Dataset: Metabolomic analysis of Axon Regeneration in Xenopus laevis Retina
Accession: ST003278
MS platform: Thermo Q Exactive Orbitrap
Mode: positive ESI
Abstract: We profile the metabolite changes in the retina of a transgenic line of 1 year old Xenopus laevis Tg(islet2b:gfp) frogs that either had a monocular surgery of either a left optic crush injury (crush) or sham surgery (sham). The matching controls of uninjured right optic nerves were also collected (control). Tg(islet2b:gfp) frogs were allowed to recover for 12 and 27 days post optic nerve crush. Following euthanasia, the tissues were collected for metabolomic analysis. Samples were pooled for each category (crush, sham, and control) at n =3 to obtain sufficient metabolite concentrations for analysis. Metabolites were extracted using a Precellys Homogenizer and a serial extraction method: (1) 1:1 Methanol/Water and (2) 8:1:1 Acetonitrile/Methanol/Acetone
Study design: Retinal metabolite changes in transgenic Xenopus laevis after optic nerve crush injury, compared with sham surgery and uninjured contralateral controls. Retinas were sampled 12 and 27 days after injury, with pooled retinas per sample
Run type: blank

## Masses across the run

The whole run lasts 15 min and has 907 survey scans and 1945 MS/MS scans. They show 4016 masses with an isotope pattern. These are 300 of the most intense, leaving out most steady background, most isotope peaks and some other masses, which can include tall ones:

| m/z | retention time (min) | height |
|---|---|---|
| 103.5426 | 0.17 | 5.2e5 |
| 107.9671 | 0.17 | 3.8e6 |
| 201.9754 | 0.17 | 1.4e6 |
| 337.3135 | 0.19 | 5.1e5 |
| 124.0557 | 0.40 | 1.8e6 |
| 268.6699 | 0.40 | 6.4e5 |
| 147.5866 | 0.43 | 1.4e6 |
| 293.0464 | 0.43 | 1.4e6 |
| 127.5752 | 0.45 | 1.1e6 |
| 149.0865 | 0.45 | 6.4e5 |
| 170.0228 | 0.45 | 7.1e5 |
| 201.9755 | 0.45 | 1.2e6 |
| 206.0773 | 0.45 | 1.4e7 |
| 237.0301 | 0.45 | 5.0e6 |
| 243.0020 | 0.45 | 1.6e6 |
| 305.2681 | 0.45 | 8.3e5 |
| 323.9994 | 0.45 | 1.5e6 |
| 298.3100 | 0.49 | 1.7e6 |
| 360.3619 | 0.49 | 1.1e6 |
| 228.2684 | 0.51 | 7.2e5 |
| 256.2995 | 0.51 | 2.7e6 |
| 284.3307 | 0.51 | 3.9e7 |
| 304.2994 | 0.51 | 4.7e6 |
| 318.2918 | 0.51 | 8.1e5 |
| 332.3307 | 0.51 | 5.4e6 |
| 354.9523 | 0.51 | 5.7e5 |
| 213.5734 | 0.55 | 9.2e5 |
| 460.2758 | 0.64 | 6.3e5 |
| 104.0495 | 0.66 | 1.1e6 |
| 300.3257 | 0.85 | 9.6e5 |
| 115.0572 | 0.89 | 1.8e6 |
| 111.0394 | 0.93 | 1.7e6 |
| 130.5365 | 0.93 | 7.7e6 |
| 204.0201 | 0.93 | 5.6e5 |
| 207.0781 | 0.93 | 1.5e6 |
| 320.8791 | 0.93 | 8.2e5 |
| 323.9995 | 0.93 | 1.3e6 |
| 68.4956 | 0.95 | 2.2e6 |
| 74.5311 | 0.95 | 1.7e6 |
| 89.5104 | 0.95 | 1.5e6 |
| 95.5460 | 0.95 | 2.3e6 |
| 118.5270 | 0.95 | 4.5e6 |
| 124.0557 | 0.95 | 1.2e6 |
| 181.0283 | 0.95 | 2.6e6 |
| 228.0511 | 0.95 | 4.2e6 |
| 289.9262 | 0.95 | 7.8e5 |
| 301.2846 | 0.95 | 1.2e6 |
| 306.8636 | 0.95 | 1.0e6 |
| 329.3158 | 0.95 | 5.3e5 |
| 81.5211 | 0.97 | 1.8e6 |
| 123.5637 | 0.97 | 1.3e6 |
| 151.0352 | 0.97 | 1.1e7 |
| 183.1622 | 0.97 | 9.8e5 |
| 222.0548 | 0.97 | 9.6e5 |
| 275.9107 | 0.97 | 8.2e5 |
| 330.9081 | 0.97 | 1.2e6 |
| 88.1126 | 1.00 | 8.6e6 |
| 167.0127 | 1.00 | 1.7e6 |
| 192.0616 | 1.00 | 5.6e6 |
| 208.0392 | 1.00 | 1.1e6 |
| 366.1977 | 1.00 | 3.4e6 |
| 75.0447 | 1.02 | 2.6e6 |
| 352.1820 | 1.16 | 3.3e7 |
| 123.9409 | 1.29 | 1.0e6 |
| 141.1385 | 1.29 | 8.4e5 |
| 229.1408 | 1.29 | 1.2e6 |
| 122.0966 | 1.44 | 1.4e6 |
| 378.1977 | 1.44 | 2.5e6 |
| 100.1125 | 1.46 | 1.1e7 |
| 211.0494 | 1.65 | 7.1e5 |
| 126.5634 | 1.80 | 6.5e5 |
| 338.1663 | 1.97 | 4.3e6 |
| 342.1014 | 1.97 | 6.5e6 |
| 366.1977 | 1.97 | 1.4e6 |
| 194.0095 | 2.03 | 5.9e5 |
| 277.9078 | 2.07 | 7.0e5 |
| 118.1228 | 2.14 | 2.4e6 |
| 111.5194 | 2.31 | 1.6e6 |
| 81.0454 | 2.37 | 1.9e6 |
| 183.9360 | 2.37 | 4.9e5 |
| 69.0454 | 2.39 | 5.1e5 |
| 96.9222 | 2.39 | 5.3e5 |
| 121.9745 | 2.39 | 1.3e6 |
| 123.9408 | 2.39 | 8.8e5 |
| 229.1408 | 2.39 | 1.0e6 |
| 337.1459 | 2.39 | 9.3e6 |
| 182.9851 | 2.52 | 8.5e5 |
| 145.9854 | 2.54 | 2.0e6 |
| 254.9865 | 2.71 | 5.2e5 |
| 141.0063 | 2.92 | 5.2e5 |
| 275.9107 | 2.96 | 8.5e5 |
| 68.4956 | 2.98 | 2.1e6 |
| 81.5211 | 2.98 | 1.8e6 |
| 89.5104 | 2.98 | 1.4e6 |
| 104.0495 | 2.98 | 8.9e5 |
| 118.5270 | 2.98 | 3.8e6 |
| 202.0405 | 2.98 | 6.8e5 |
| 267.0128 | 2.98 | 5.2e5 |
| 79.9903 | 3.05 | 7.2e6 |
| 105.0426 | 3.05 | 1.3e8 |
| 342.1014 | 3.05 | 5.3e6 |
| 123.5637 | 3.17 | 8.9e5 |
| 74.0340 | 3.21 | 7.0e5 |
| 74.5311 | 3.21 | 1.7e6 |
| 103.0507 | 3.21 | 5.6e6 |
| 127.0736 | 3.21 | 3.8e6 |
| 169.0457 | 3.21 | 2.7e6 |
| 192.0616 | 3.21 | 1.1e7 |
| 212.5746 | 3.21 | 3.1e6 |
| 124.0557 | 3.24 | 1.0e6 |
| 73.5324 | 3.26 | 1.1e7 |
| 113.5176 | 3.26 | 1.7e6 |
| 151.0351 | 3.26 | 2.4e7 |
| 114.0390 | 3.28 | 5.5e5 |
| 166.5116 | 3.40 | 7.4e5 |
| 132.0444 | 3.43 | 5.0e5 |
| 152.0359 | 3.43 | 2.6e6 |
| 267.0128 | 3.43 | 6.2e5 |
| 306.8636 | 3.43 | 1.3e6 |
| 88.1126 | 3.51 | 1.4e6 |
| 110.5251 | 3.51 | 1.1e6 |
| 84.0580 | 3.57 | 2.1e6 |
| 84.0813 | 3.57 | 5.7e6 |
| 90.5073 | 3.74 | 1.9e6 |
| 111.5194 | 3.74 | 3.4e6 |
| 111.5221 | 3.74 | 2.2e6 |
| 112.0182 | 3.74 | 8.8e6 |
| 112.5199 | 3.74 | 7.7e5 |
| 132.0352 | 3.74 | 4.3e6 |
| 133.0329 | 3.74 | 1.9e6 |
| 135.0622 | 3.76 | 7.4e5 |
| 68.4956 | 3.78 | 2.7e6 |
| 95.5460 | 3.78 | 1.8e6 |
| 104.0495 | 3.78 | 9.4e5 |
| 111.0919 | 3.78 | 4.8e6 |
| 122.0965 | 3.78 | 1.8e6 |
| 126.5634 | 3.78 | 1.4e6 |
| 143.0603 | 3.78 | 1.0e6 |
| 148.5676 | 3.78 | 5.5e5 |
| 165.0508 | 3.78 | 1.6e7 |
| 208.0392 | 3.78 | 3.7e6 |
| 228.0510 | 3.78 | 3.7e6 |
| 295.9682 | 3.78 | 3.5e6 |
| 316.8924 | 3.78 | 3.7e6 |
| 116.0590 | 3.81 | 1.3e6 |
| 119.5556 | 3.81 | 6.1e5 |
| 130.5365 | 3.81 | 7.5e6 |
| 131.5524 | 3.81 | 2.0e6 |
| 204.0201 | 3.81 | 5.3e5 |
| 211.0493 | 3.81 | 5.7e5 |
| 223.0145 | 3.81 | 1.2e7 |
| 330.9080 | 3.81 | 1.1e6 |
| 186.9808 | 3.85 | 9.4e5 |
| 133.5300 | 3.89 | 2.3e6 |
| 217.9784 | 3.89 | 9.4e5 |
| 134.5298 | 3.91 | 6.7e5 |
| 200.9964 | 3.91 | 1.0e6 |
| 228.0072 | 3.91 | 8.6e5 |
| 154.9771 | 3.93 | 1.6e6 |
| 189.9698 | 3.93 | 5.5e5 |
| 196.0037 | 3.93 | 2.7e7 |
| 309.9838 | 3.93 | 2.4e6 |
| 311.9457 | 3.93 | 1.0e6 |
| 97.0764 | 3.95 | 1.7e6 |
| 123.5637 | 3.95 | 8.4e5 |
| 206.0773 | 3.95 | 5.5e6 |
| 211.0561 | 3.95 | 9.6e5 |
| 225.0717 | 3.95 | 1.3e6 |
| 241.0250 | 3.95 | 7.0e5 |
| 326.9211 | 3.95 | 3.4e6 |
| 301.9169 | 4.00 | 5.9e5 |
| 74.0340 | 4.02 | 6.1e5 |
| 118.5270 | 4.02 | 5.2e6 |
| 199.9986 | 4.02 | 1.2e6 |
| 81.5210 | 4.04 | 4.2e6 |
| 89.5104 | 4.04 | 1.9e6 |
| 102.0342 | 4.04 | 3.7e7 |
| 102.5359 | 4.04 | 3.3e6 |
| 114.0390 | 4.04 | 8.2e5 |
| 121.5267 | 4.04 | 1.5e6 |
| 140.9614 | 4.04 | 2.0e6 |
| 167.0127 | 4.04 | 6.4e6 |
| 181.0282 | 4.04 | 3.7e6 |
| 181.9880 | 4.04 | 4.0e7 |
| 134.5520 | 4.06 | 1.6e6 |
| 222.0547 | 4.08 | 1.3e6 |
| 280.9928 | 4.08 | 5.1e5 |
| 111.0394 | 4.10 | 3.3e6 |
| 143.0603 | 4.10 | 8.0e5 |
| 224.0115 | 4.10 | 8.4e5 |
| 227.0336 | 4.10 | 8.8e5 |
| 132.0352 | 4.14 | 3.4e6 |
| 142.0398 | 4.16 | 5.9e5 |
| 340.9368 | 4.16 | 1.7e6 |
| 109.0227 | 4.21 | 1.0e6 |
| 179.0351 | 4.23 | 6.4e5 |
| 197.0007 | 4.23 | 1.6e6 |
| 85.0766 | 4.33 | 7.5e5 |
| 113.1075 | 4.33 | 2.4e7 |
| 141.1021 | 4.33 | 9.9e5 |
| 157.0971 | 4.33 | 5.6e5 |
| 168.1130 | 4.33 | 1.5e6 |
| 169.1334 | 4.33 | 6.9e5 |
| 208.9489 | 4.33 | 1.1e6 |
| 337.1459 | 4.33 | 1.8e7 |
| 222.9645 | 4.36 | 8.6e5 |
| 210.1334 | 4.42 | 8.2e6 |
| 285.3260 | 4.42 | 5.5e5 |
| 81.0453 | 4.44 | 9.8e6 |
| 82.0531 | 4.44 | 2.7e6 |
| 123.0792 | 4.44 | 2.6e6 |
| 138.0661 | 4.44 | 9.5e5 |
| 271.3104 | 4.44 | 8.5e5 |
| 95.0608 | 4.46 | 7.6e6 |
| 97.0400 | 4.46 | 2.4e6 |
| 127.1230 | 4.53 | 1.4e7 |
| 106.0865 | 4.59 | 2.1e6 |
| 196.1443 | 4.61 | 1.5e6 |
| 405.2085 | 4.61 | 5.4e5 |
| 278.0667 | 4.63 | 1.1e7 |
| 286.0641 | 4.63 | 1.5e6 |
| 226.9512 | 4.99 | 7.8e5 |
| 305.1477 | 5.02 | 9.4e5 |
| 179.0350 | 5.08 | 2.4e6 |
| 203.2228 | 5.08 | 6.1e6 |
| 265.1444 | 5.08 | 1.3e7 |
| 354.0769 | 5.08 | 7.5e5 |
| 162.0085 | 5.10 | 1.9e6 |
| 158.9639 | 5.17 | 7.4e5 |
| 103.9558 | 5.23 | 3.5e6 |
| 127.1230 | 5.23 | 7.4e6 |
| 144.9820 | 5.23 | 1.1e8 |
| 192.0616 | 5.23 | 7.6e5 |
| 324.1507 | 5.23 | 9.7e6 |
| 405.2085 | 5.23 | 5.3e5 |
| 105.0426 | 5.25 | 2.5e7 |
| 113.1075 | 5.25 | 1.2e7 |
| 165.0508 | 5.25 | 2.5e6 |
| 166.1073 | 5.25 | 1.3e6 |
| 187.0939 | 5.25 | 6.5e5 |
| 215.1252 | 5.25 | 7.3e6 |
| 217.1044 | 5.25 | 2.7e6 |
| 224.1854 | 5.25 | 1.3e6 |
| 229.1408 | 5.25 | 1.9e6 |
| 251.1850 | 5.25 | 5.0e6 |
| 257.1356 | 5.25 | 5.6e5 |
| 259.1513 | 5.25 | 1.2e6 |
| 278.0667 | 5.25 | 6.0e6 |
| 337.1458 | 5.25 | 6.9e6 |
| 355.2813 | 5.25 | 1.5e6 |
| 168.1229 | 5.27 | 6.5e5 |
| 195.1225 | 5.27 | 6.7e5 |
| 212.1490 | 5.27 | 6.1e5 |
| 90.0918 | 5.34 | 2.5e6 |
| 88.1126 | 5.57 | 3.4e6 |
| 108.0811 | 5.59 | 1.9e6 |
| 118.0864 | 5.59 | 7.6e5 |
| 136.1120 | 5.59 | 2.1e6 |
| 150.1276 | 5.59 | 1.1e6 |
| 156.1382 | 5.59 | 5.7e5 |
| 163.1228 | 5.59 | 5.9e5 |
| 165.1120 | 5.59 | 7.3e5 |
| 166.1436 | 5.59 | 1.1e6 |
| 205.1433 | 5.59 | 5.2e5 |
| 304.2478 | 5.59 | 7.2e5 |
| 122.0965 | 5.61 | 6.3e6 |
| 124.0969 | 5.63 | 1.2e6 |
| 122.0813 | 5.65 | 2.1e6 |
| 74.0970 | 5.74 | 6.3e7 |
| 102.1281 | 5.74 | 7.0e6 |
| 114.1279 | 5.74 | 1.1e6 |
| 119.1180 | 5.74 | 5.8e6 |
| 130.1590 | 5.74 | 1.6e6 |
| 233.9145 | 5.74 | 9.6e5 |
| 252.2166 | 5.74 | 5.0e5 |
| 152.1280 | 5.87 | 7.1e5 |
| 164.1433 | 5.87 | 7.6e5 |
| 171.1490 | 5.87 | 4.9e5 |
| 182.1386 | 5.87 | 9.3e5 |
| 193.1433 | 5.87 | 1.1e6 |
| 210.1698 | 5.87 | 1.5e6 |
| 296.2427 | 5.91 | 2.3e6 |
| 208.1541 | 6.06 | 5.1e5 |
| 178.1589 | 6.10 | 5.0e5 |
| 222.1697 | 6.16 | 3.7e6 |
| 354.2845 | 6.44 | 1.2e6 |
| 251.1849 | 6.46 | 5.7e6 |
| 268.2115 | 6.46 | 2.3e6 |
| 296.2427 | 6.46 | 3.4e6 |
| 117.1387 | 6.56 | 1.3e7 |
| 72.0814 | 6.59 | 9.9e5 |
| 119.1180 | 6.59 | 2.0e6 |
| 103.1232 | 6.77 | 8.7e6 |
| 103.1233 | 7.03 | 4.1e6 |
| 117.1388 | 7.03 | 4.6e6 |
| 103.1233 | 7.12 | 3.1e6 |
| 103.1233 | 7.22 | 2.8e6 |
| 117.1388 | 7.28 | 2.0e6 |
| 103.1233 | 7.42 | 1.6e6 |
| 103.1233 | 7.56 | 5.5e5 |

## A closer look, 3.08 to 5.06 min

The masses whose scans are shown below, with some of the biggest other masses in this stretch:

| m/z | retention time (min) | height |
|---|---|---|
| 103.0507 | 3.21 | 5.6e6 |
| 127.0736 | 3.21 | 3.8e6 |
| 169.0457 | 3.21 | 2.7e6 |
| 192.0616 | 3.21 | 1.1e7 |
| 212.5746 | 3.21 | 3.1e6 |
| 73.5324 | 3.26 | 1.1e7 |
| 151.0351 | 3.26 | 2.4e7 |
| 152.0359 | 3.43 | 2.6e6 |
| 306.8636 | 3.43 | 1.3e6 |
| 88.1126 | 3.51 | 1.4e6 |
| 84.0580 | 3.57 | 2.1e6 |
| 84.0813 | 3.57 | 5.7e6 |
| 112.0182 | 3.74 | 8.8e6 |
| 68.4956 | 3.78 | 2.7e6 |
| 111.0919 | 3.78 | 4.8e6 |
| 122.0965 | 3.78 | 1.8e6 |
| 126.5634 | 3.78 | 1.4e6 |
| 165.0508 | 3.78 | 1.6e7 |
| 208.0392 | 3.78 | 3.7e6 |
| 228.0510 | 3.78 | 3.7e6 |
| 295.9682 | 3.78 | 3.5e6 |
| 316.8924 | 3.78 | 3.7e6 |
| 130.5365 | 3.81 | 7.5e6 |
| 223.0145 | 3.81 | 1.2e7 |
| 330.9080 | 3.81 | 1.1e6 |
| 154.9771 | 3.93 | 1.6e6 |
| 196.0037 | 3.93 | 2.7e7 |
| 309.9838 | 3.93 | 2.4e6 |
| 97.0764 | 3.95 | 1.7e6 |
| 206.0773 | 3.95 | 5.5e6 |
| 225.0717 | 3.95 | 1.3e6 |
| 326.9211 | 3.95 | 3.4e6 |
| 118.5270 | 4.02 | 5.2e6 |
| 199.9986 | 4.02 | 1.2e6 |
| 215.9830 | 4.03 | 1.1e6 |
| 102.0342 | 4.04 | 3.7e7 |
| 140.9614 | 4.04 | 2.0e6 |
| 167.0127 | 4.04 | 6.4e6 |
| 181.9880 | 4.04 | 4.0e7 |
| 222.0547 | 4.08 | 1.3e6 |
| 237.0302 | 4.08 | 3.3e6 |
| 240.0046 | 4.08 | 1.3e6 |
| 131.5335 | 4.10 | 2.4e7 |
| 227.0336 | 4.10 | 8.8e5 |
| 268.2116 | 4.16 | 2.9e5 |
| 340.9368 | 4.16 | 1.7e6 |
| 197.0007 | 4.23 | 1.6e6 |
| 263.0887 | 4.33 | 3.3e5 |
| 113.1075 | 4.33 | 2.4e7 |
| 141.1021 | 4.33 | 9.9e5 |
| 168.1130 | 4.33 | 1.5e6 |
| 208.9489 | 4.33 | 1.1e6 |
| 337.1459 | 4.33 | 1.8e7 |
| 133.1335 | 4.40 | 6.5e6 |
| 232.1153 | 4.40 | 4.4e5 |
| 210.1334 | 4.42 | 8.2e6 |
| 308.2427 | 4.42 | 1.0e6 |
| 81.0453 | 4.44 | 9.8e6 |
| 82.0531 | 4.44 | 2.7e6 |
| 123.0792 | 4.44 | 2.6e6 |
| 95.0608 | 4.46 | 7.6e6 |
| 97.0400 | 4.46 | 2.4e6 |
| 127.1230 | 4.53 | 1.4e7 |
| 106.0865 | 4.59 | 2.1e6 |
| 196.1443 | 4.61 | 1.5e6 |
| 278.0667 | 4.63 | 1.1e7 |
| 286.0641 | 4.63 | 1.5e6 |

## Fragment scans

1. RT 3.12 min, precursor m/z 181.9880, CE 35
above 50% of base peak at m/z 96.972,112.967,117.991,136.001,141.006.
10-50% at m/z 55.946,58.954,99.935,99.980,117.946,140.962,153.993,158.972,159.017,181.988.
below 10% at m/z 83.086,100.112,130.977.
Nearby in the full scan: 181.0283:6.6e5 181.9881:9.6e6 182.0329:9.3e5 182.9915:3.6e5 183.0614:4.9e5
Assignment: Precursor loses CO to 153.993.

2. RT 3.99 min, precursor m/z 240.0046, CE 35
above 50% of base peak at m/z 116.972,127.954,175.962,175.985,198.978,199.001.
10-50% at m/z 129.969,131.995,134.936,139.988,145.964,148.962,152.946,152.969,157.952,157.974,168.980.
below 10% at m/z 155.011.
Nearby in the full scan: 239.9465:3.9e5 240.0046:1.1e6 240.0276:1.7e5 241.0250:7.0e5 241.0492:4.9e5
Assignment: Reads as inorganic or metal-containing ion.

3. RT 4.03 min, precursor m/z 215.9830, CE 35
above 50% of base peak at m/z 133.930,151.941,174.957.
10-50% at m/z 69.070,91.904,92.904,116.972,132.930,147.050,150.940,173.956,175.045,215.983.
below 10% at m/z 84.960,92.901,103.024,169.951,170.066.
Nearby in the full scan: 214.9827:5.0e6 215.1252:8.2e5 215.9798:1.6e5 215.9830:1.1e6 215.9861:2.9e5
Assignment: Reads as inorganic or metal-containing ion.

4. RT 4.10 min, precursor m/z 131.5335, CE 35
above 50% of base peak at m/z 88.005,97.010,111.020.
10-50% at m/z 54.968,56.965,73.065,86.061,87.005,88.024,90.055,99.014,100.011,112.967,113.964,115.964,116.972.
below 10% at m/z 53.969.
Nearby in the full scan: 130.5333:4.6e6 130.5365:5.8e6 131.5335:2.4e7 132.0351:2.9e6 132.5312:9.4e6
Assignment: Not annotated.

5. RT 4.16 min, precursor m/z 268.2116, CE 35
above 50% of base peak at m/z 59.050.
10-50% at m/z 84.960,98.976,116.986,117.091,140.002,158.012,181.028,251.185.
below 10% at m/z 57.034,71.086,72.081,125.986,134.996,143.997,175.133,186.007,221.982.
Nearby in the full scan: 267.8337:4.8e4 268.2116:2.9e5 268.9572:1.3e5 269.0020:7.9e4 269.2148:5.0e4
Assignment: C12H30NO5+; most likely C12H26O5 as [M+NH4]+. No structure assigned. Class: Organooxygen compounds.
Candidates for C12H26O5 [M+NH4]+, with the chance of each:
Tetrapropylene glycol, CC(O)COC(C)COC(C)COC(C)CO 0.30
3-[3-[3-(3-hydroxypropoxy)propoxy]propoxy]propan-1-ol, OCCCOCCCOCCCOCCCO 0.26
CC(O)COCC(C)OC(C)COCC(C)O 0.04
none of these 0.40
Annotated peaks:
57.034 = C3H5O+
59.050 = C3H7O+
71.086 = C5H11+
117.091 = C6H13O2+
175.133 = C9H19O3+
251.185 = C12H27O5+ (NH3 lost)

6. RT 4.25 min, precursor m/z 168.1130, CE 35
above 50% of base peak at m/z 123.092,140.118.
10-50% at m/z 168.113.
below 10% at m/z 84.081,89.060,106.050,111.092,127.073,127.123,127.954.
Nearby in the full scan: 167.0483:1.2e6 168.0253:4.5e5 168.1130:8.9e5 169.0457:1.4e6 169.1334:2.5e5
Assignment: The ion is C8H14N3O+.
Annotated peaks:
84.081 = C5H10N+ (C3H4N2O lost)
111.092 = C6H11N2+ (C2H3NO lost)
123.092 = C7H11N2+ (CH3NO lost)
140.118 = C7H14N3+ (CO lost)
168.113 = C8H14N3O+ precursor

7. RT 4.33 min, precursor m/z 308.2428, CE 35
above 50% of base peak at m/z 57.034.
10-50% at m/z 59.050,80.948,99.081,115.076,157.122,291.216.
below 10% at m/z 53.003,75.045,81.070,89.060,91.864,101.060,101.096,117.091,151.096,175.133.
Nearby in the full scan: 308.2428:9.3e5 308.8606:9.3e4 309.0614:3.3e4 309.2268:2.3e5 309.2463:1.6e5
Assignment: C15H34NO5+; most likely C15H30O5 as [M+NH4]+. No structure assigned.
Candidates for C15H30O5 [M+NH4]+, with the chance of each:
C=CCOCC(C)OCC(C)OCC(C)OCC(C)O 0.44
2-[2-[2-(2-prop-2-enoxypropoxy)propoxy]propoxy]propan-1-ol, C=CCOC(C)COC(C)COC(C)COC(C)CO 0.09
CC1COC(C)COC(C)COC(C)COC(C)CO1 (in silico) 0.03
none of these 0.44
Annotated peaks:
53.003 = C3HO+
57.034 = C3H5O+
59.050 = C3H7O+
75.045 = C3H7O2+
81.070 = C6H9+
89.060 = C4H9O2+
99.081 = C6H11O+
101.060 = C5H9O2+
101.096 = C6H13O+
115.076 = C6H11O2+
117.091 = C6H13O2+
157.122 = C9H17O2+
175.133 = C9H19O3+
291.216 = C15H31O5+ (NH3 lost)

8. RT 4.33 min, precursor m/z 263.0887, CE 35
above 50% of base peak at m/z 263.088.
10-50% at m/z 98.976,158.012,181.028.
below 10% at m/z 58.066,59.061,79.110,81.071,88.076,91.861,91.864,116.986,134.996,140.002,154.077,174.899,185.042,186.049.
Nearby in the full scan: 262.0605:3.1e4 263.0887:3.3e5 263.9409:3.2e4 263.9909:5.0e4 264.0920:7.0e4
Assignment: Best ion formula, uncertain: C18H15S+.

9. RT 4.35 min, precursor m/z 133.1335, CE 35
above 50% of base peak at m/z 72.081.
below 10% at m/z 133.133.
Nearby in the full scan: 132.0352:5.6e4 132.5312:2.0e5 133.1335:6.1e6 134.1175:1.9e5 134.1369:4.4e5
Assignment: C6H17N2O+; most likely C6H16N2O as [M+H]+. No structure assigned. Class: Organonitrogen compounds.
Candidates for C6H16N2O [M+H]+, with the chance of each:
2-(dimethylamino)-N,N-dimethylethanamine oxide, CN(C)CC[N+](C)(C)[O-] (in silico) 0.06
2-[2-(dimethylamino)ethoxy]ethanamine, CN(C)CCOCCN 0.05
none of these 0.89
Annotated peaks:
72.081 = C4H10N+ (C2H7NO lost)
133.133 = C6H17N2O+ precursor

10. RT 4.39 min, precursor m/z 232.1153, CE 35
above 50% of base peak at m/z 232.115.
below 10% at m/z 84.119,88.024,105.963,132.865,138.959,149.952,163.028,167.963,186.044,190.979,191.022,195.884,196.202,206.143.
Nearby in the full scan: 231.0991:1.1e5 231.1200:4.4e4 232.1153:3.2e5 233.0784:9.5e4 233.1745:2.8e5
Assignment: The ion is C8H19NNaO5+. This ion alone may not settle the call.

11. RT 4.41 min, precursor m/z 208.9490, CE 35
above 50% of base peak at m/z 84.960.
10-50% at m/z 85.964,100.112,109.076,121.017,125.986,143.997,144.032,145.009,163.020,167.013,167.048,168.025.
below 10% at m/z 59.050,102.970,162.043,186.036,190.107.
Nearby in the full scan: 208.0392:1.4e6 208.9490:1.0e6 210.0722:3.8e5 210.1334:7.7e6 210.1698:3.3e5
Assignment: Unassigned.

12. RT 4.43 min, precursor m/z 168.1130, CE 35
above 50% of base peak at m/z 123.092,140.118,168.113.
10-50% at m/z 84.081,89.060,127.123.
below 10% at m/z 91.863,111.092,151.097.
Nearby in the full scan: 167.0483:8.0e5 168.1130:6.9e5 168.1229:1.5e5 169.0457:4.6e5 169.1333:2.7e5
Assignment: The ion is C8H14N3O+.
Annotated peaks:
84.081 = C5H10N+ (C3H4N2O lost)
111.092 = C6H11N2+ (C2H3NO lost)
123.092 = C7H11N2+ (CH3NO lost)
140.118 = C7H14N3+ (CO lost)
168.113 = C8H14N3O+ precursor

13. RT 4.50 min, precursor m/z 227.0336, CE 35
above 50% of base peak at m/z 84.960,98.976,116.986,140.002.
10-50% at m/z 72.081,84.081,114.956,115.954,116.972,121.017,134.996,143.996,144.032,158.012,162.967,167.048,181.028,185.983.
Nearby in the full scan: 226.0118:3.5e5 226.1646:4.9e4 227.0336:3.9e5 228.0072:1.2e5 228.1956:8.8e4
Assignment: Likely calcium adduct ion: CaC7H11N2O4+. A better scan would help confirm this.

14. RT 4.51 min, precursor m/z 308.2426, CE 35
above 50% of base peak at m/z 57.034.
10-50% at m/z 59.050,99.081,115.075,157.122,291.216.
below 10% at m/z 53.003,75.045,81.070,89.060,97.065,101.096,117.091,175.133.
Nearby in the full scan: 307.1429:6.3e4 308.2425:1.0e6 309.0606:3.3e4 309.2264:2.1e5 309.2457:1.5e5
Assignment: C15H34NO5+; most likely C15H30O5 as [M+NH4]+. No structure assigned.
Candidates for C15H30O5 [M+NH4]+, with the chance of each:
C=CCOCC(C)OCC(C)OCC(C)OCC(C)O 0.44
2-[2-[2-(2-prop-2-enoxypropoxy)propoxy]propoxy]propan-1-ol, C=CCOC(C)COC(C)COC(C)COC(C)CO 0.09
CC1COC(C)COC(C)COC(C)COC(C)CO1 (in silico) 0.03
none of these 0.44
Annotated peaks:
53.003 = C3HO+
57.034 = C3H5O+
59.050 = C3H7O+
75.045 = C3H7O2+
81.070 = C6H9+
89.060 = C4H9O2+
99.081 = C6H11O+
101.096 = C6H13O+
115.075 = C6H11O2+
117.091 = C6H13O2+
157.122 = C9H17O2+

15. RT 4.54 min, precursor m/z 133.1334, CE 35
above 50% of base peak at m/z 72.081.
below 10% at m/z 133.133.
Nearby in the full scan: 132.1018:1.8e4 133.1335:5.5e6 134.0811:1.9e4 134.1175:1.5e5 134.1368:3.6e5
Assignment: C6H17N2O+; most likely C6H16N2O as [M+H]+. No structure assigned. Class: Organonitrogen compounds.
Candidates for C6H16N2O [M+H]+, with the chance of each:
2-(dimethylamino)-N,N-dimethylethanamine oxide, CN(C)CC[N+](C)(C)[O-] (in silico) 0.06
2-[2-(dimethylamino)ethoxy]ethanamine, CN(C)CCOCCN 0.05
none of these 0.89
Annotated peaks:
72.081 = C4H10N+ (C2H7NO lost)
133.133 = C6H17N2O+ precursor

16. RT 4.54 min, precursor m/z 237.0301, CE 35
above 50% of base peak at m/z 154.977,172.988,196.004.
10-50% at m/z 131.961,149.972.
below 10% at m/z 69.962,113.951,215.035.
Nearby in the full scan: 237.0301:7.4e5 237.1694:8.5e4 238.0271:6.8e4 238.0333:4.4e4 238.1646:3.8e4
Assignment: Reads as inorganic or metal-containing ion.

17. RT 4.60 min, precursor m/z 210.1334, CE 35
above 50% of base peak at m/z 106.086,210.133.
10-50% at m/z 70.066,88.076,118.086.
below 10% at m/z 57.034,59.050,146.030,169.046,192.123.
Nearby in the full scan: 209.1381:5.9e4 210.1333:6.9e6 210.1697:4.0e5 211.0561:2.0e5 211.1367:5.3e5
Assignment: [M+H]+ of C8H19NO5, probably bis-tris, OCCN(CCO)C(CO)(CO)CO. Class: Organonitrogen compounds.
Candidates for C8H19NO5 [M+H]+, with the chance of each:
bis-tris, OCCN(CCO)C(CO)(CO)CO 0.86
none of these 0.14
Annotated peaks:
57.034 = C3H5O+
59.050 = C3H7O+
70.066 = C4H8N+
88.076 = C4H10NO+
106.086 = C4H12NO2+ (*N(CCO)CCO)
118.086 = C5H12NO2+ (C3H8O3 lost)
192.123 = C8H18NO4+ (H2O lost)
210.133 = C8H20NO5+ precursor

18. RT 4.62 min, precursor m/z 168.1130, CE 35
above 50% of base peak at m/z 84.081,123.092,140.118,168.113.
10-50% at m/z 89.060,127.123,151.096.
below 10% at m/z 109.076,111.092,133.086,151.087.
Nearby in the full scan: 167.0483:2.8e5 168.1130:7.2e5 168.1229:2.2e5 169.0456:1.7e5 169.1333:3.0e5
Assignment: The ion is C8H14N3O+.
Annotated peaks:
84.081 = C5H10N+ (C3H4N2O lost)
111.092 = C6H11N2+ (C2H3NO lost)
123.092 = C7H11N2+ (CH3NO lost)
140.118 = C7H14N3+ (CO lost)
168.113 = C8H14N3O+ precursor

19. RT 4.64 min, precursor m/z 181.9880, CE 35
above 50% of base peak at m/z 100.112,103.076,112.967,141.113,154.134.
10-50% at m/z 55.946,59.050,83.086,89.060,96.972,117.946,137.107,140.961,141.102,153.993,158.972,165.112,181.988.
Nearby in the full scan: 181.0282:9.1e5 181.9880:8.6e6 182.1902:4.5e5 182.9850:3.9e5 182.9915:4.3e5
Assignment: Precursor loses CO to 153.993.

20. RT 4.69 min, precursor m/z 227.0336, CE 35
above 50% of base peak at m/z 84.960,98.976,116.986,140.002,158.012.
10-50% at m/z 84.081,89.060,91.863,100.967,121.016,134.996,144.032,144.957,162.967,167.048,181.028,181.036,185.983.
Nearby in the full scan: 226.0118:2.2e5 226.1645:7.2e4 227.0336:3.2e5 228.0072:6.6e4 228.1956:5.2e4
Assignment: Likely calcium adduct ion: CaC7H11N2O4+.

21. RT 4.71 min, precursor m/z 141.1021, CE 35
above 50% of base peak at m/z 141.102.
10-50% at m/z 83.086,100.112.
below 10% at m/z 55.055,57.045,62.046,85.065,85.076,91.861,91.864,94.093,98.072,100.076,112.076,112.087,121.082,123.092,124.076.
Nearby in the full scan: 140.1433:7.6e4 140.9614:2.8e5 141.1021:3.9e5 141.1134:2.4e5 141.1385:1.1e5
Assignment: Best ion formula, uncertain: C7H13N2O+. The spectrum may be mixed.

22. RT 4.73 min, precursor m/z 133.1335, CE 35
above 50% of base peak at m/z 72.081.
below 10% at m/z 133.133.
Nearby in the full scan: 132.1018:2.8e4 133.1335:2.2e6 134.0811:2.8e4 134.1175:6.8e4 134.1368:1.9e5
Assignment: C6H17N2O+; most likely C6H16N2O as [M+H]+. No structure assigned. Class: Organonitrogen compounds. A better scan would help confirm this.
Candidates for C6H16N2O [M+H]+, with the chance of each:
2-(dimethylamino)-N,N-dimethylethanamine oxide, CN(C)CC[N+](C)(C)[O-] (in silico) 0.05
2-[2-(dimethylamino)ethoxy]ethanamine, CN(C)CCOCCN 0.05
none of these 0.90
Annotated peaks:
72.081 = C4H10N+ (C2H7NO lost)
133.133 = C6H17N2O+ precursor

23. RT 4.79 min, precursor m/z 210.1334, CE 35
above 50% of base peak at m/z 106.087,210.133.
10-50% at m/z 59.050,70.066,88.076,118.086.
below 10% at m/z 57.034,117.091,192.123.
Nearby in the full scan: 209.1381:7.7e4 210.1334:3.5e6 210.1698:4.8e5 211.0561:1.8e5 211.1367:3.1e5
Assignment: [M+H]+ of C8H19NO5, probably bis-tris, OCCN(CCO)C(CO)(CO)CO. Class: Organonitrogen compounds.
Candidates for C8H19NO5 [M+H]+, with the chance of each:
bis-tris, OCCN(CCO)C(CO)(CO)CO 0.86
none of these 0.14
Annotated peaks:
57.034 = C3H5O+
59.050 = C3H7O+
70.066 = C4H8N+
88.076 = C4H10NO+
106.087 = C4H12NO2+ (*N(CCO)CCO)
117.091 = C6H13O2+ (C2H7NO3 lost)
118.086 = C5H12NO2+ (C3H8O3 lost)
192.123 = C8H18NO4+ (H2O lost)
210.133 = C8H20NO5+ precursor

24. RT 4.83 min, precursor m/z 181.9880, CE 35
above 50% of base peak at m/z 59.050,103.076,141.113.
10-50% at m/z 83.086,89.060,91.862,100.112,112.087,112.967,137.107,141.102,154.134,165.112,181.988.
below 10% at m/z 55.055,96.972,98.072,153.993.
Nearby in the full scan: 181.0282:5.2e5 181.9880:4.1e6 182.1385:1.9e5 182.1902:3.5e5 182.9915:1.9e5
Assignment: No confident match or formula.

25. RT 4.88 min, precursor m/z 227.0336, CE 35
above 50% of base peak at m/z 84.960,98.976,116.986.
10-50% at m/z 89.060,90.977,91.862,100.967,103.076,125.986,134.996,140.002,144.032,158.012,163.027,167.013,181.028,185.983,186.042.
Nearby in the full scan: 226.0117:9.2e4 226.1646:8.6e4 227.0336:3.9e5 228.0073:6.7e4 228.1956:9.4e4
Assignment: Likely calcium adduct ion: CaC7H11N2O4+.

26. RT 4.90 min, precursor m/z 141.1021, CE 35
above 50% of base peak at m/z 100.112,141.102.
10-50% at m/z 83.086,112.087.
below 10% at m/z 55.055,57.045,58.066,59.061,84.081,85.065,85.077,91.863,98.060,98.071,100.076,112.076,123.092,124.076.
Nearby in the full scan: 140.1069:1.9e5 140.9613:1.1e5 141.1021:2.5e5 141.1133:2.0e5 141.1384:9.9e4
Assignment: Best ion formula, uncertain: C7H13N2O+. The spectrum may be mixed.

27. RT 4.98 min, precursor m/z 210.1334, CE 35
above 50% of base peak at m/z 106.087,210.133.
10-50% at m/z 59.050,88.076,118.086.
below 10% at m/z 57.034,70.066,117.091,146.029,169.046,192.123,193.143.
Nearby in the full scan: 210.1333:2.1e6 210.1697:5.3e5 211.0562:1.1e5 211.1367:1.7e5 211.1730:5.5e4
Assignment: [M+H]+ of C8H19NO5; a weak lead is bis-tris, OCCN(CCO)C(CO)(CO)CO or something close to it.
Candidates for C8H19NO5 [M+H]+, with the chance of each:
bis-tris, OCCN(CCO)C(CO)(CO)CO 0.49
none of these 0.51
Annotated peaks:
57.034 = C3H5O+
59.050 = C3H7O+
70.066 = C4H8N+
88.076 = C4H10NO+
106.087 = C4H12NO2+
117.091 = C6H13O2+ (C2H7NO3 lost)
118.086 = C5H12NO2+ (C3H8O3 lost)
192.123 = C8H18NO4+ (H2O lost)
210.133 = C8H20NO5+ precursor

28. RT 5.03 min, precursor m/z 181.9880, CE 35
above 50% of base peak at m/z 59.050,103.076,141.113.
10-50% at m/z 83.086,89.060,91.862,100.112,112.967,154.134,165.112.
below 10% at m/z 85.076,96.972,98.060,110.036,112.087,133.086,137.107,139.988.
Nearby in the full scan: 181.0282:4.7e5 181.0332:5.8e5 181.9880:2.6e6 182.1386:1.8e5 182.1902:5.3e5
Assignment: Not annotated.

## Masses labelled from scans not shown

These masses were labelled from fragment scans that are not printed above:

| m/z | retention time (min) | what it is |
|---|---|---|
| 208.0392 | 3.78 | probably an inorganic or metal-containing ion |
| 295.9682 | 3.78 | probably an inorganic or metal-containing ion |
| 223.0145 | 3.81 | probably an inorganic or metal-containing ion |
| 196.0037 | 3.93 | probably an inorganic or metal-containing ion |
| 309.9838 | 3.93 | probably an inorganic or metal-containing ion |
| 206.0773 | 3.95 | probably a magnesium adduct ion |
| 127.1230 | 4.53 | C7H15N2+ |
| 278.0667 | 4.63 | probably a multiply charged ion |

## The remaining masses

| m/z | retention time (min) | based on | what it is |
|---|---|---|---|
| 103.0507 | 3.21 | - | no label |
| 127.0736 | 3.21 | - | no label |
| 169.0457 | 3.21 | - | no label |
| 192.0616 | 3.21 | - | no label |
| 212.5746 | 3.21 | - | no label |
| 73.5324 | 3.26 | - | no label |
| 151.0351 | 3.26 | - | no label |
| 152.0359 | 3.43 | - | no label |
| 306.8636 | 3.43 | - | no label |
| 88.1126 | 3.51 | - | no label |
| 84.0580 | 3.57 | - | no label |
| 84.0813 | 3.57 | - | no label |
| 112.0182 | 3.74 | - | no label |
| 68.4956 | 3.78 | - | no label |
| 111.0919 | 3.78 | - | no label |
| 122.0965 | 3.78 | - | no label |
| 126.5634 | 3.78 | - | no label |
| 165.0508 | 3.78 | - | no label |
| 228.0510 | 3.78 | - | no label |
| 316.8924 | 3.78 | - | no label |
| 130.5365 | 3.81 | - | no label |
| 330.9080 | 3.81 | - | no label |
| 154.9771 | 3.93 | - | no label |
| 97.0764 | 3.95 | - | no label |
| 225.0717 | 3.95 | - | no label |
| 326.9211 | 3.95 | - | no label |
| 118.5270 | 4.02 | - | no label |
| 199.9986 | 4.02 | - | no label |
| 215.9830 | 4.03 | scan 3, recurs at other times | probably an inorganic or metal-containing ion (perhaps background, or a peak's tail) |
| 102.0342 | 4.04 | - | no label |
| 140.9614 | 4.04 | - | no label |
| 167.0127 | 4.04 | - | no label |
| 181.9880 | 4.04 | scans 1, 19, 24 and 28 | no label |
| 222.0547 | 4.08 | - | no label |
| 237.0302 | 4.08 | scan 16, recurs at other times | probably an inorganic or metal-containing ion (perhaps background, or a peak's tail) |
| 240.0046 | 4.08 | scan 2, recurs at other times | probably an inorganic or metal-containing ion (perhaps background, or a peak's tail) |
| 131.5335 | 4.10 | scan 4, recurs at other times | no label (perhaps background, or a peak's tail) |
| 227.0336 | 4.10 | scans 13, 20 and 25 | probably a calcium adduct ion |
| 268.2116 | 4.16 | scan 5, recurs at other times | probably C12H26O5 [M+NH4]+ (perhaps background, or a peak's tail) |
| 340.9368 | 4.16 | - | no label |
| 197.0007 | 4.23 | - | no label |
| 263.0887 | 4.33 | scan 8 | tentatively C18H15S+ |
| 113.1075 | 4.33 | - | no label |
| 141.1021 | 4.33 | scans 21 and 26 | tentatively C7H13N2O+ (the spectrum may be mixed) |
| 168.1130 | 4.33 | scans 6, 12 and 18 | C8H14N3O+ |
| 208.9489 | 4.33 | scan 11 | no label |
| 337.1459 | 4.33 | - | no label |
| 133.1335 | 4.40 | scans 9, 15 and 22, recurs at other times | probably C6H16N2O [M+H]+ (perhaps background, or a peak's tail) |
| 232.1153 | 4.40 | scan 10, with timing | probably [M+Na]+ of the molecule that gives 210.1334 (likely bis-tris), usually a lab contaminant |
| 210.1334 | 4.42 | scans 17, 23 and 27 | likely bis-tris, C8H19NO5 [M+H]+, usually a lab contaminant |
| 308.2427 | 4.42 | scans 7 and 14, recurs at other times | probably C15H30O5 [M+NH4]+ (perhaps background, or a peak's tail) |
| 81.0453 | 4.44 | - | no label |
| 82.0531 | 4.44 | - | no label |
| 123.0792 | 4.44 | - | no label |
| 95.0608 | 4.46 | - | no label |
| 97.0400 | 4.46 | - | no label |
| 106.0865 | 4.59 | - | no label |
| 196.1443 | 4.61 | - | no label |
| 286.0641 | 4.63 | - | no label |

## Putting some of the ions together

- At 4.42 min, 2 masses probably come from one molecule, likely bis-tris (C8H19NO5), usually a lab contaminant: 210.1334 [M+H]+ and 232.1153 [M+Na]+.